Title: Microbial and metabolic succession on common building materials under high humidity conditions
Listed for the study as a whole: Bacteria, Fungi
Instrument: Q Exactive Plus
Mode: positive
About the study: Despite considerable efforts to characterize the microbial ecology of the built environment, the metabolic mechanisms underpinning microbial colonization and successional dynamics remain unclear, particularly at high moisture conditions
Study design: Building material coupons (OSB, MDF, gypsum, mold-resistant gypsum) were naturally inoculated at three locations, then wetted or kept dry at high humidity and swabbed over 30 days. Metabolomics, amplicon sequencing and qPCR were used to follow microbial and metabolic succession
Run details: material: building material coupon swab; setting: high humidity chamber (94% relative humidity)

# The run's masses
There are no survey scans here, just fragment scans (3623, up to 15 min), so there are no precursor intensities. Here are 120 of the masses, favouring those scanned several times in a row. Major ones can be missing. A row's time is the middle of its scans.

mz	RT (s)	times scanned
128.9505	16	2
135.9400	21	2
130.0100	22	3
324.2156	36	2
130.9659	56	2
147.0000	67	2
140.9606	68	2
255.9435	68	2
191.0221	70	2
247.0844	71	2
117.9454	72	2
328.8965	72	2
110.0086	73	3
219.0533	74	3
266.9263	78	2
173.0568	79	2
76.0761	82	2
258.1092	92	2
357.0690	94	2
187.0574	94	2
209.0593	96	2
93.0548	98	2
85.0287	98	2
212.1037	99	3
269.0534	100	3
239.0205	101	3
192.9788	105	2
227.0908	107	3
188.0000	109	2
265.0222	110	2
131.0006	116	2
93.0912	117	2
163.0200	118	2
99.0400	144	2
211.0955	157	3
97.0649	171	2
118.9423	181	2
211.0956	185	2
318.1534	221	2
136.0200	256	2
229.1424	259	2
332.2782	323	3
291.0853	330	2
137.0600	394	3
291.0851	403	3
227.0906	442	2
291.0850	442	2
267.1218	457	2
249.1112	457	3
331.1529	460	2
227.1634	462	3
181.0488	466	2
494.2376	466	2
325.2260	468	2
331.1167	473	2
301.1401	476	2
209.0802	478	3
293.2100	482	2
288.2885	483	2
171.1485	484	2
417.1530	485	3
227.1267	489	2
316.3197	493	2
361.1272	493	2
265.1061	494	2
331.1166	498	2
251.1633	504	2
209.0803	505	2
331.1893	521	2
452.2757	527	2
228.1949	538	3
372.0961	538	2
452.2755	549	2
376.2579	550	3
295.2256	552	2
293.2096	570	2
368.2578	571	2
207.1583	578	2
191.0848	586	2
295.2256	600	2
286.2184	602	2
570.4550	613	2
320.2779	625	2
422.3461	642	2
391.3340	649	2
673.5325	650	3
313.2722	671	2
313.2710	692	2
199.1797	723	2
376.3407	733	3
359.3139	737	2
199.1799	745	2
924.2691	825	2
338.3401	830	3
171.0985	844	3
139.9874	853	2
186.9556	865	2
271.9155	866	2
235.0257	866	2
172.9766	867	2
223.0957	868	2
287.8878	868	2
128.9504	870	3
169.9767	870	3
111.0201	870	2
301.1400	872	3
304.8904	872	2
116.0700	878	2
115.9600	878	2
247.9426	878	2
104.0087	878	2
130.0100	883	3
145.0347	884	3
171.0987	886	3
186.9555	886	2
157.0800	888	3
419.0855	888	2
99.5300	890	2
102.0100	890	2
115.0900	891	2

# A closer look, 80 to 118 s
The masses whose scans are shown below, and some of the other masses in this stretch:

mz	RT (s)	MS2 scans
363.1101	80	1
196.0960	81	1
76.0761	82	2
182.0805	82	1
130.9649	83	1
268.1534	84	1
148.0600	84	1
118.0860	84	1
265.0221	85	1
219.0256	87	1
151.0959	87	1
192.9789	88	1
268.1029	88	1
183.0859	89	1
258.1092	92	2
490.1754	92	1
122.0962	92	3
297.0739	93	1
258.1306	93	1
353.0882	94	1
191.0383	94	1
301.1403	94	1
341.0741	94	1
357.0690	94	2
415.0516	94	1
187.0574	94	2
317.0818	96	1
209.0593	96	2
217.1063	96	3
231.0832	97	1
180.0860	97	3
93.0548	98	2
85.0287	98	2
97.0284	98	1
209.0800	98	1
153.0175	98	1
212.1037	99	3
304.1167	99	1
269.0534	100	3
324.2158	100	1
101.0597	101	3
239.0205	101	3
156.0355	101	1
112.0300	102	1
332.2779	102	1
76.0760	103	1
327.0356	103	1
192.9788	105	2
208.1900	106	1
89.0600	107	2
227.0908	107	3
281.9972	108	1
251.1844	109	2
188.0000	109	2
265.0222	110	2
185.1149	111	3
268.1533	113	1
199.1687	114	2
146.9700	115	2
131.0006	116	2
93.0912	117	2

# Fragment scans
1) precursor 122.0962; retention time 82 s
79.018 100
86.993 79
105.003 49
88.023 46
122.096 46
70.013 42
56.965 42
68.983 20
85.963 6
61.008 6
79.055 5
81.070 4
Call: Ion formula probably C8H12N+. A better scan would help confirm this. Much of the strong signal is not assigned to this ion.

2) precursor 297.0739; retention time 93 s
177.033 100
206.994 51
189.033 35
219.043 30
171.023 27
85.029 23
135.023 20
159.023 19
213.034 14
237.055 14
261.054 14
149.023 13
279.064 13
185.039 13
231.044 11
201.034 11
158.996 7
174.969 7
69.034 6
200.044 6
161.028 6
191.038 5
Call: Reads as metal adduct ion.

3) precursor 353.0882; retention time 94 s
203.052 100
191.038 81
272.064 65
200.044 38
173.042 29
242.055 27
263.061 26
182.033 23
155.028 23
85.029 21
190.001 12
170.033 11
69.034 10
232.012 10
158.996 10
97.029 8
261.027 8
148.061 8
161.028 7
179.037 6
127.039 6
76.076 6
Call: By mass alone: 97.029 C5H5O2+, 85.029 C4H5O2+, 76.076 C3H10NO+, 69.034 C4H5O+.

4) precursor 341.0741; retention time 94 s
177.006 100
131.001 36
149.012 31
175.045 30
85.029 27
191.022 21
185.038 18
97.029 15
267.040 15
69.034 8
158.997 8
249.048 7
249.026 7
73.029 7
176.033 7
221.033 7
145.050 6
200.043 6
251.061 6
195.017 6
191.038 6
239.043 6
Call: By mass alone: 97.029 C5H5O2+, 85.029 C4H5O2+, 73.029 C3H5O2+, 69.034 C4H5O+.

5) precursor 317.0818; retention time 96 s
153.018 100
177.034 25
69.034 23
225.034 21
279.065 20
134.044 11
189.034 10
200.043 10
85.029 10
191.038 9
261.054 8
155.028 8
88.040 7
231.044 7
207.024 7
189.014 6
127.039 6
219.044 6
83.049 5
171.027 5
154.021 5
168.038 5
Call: By mass alone: 127.039 C6H7O3+, 88.040 C3H6NO2+, 85.029 C4H5O2+, 83.049 C5H7O+, 69.034 C4H5O+.

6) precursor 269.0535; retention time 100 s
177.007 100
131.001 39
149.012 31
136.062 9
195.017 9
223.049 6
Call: Reads as metal adduct ion.

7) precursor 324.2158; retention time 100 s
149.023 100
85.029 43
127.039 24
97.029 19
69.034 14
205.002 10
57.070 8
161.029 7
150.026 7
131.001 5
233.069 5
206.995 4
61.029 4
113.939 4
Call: Ion C18H30NO4+, likely [M+NH4]+ of C18H26O4; structure open.
Fragment ions:
149.023 C8H5O3+
127.039 C6H7O3+
97.029 C5H5O2+
85.029 C4H5O2+
69.034 C4H5O+
61.029 C2H5O2+
57.070 C4H9+

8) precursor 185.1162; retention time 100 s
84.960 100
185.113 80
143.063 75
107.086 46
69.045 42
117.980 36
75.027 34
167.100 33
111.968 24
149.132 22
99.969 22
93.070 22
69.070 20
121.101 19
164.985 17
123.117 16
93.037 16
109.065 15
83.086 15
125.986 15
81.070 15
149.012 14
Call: Mass differences fit CH2O2 + H2O to 121.101. By mass alone: 123.117 C9H15+, 121.101 C9H13+, 109.065 C7H9O+, 107.086 C8H11+, 93.070 C7H9+, 83.086 C6H11+, 81.070 C6H9+, 69.070 C5H9+.

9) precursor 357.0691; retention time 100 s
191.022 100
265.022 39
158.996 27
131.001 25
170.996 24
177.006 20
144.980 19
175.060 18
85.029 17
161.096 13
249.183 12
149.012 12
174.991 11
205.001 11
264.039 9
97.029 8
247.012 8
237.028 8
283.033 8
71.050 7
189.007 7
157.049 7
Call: Mass differences fit C6H12O6 to 177.006. By mass alone: 97.029 C5H5O2+, 85.029 C4H5O2+, 71.050 C4H7O+.

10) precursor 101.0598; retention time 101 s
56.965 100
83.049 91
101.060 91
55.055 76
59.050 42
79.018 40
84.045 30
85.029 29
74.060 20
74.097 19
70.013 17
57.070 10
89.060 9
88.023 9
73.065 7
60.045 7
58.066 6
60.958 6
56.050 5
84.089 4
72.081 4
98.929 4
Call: Ion C5H9O2+, likely [M+H]+ of C5H8O2; structure open.
Ranked candidates for C5H8O2 [M+H]+:
35% Acetylacetone, CC(=O)CC(C)=O
10% 4-Oxopentanal, CC(=O)CCC=O
9% Glutaraldehyde, O=CCCCC=O
46% not listed
Fragment ions:
101.060 precursor
85.029 C4H5O2+ loss of CH4
83.049 C5H7O+ loss of H2O
73.065 C4H9O+ loss of CO
59.050 C3H7O+ loss of C2H2O
57.070 C4H9+ loss of CO2
55.055 C4H7+ loss of CH2O2

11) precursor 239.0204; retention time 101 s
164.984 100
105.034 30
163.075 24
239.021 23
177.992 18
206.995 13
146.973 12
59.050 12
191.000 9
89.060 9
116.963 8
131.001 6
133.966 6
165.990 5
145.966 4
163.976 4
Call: Reads as iron adduct ion (FeC6H15O6+).

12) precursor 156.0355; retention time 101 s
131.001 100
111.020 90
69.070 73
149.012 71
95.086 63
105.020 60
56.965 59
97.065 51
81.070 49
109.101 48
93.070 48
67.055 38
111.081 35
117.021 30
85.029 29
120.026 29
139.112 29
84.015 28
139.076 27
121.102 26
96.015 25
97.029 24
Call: Mass differences fit C2H4O2 to 96.015. By mass alone: 93.070 C7H9+, 81.070 C6H9+.

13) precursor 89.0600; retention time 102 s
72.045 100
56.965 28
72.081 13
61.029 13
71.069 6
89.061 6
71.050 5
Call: Mass differences fit C2H4 to 61.029. By mass alone: 61.029 C2H5O2+.

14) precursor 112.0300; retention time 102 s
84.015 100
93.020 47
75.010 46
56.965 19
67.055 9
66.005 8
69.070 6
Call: No confident match or formula.

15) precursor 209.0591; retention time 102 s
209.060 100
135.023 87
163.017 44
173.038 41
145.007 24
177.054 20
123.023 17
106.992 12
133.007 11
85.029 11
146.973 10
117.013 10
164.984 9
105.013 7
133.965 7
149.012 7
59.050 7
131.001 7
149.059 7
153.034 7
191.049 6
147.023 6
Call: Tentative formulas, best first: C14H9O2+, score 0.90. Mass differences fit 2 H2O to 173.038, C2H6O to 163.017. By mass alone: 85.029 C4H5O2+, 59.050 C3H7O+.

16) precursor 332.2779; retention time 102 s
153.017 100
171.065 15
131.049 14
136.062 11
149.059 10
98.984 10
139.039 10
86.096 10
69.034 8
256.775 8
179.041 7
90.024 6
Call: By mass alone: 86.096 C5H12N+, 69.034 C4H5O+.

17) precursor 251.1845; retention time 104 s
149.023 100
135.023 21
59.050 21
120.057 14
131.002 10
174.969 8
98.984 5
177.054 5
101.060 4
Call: Ion formula probably C12H27O5+. This spectrum alone may not be enough to confirm it. Much of the strong signal is not assigned to this ion.

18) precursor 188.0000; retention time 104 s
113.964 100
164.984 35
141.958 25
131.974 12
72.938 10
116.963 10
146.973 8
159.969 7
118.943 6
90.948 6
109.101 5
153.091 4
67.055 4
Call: Reads as inorganic or metal-containing ion.

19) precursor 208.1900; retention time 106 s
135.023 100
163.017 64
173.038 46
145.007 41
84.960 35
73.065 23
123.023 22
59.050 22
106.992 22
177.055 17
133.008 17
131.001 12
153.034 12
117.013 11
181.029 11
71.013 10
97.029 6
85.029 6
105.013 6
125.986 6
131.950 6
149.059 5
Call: Ion formula probably C10H26NO3+. A better scan would help confirm this. Much of the strong signal is not assigned to this ion.

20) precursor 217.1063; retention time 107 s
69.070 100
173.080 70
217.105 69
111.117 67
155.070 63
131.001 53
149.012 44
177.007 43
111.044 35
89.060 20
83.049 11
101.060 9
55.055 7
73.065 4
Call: Tentative formulas, best first: C10H17O5+, score 0.90. The first would be C10H16O5 as [M+H]+. Under C10H17O5+: fragments: 173.080 C8H13O4+, 155.070 C8H11O3+, 111.117 C8H15+, 111.044 C6H7O2+, 101.060 C5H9O2+, 89.060 C4H9O2+, 83.049 C5H7O+, 73.065 C4H9O+, 69.070 C5H9+, 55.055 C4H7+.

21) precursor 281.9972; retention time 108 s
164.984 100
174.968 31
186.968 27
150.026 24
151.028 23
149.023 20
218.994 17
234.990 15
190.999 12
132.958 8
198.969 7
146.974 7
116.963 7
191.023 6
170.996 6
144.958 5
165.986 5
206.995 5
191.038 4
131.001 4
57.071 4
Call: Reads as inorganic or metal-containing ion. A better scan would help confirm this.

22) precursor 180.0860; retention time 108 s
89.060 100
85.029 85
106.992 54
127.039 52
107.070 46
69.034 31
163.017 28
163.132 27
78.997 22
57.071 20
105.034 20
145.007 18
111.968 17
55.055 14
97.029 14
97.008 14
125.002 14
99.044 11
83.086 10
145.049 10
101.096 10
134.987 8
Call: Ion C6H14NO5+, likely [M+NH4]+ of C6H10O5; structure open.
Ranked candidates for C6H10O5 [M+NH4]+:
39% 1,6-anhydro-b-glucose, OC1C2COC(O2)C(O)C1O
9% 3,6-anhydro-galactose, OC1OC2COC(C1O)C2O
4% conduritol b epoxide, OC1C(O)C(O)C2OC2C1O
3% 1,5-Anhydro-fructose, O=C1COC(CO)C(O)C1O
45% not listed
Fragment ions:
145.049 C6H9O4+ loss of H2O + NH3
127.039 C6H7O3+ loss of 2 H2O + NH3
107.070 C4H11O3+ loss of C2H3NO2
99.044 C5H7O2+
97.029 C5H5O2+
89.060 C4H9O2+ loss of C2H5NO3
85.029 C4H5O2+
69.034 C4H5O+
57.071 C4H9+
55.055 C4H7+

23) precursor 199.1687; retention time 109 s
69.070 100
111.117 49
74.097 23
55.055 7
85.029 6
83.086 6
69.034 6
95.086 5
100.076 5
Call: Ion C12H23O2+, likely [M+H]+ of C12H22O2; structure open.
Fragment ions:
111.117 C8H15+ loss of C4H8O2
95.086 C7H11+
85.029 C4H5O2+
83.086 C6H11+
69.070 C5H9+
69.034 C4H5O+
55.055 C4H7+

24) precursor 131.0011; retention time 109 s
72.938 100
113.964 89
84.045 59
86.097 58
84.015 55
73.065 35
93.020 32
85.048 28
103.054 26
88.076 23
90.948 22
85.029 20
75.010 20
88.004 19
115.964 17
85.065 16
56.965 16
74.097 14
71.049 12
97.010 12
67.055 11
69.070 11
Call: Unassigned.

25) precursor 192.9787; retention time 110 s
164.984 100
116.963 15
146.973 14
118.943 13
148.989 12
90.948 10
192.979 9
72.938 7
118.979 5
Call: Reads as inorganic or metal-containing ion.

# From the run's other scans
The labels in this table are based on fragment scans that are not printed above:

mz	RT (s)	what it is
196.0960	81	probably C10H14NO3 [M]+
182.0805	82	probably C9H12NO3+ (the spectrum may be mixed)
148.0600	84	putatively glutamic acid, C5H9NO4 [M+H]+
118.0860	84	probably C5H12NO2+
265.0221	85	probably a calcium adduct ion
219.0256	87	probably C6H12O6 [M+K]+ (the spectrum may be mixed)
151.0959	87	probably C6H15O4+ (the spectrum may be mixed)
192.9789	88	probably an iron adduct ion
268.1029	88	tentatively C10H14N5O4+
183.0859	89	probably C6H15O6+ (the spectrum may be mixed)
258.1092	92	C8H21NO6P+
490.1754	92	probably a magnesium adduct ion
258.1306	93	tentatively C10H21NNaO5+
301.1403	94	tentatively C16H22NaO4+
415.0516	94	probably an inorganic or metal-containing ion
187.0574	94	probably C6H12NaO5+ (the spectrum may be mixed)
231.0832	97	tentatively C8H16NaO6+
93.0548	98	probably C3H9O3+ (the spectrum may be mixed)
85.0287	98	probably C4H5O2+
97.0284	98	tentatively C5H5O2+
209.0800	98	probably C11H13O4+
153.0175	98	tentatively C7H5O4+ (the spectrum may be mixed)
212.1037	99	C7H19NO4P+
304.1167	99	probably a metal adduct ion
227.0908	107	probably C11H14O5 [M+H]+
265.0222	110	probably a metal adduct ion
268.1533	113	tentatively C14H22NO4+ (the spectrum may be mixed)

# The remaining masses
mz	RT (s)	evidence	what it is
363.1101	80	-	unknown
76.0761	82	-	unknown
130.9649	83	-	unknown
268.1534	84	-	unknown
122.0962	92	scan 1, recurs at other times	tentatively C8H12N+ (the spectrum may be mixed) (perhaps background, or a peak's tail)
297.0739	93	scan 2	probably a metal adduct ion
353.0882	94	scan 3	unknown
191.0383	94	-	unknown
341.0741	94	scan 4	unknown
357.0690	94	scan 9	unknown
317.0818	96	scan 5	unknown
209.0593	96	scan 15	unknown
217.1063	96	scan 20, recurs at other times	unknown (perhaps background, or a peak's tail)
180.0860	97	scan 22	probably C6H10O5 [M+NH4]+
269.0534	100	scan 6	probably a metal adduct ion
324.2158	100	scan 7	probably C18H26O4 [M+NH4]+
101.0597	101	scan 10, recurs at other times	probably C5H8O2 [M+H]+ (perhaps background, or a peak's tail)
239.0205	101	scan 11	probably an iron adduct ion
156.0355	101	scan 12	unknown
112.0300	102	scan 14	unknown
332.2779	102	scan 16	unknown
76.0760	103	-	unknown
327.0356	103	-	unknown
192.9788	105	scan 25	probably an inorganic or metal-containing ion
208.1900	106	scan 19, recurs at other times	tentatively C10H26NO3+ (the spectrum may be mixed) (perhaps background, or a peak's tail)
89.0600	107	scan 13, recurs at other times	unknown (perhaps background, or a peak's tail)
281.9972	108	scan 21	probably an inorganic or metal-containing ion
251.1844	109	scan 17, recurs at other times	tentatively C12H27O5+ (the spectrum may be mixed) (perhaps background, or a peak's tail)
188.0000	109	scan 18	probably an inorganic or metal-containing ion
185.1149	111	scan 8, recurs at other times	unknown (perhaps background, or a peak's tail)
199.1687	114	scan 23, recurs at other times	probably C12H22O2 [M+H]+ (perhaps background, or a peak's tail)
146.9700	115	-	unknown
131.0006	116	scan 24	unknown
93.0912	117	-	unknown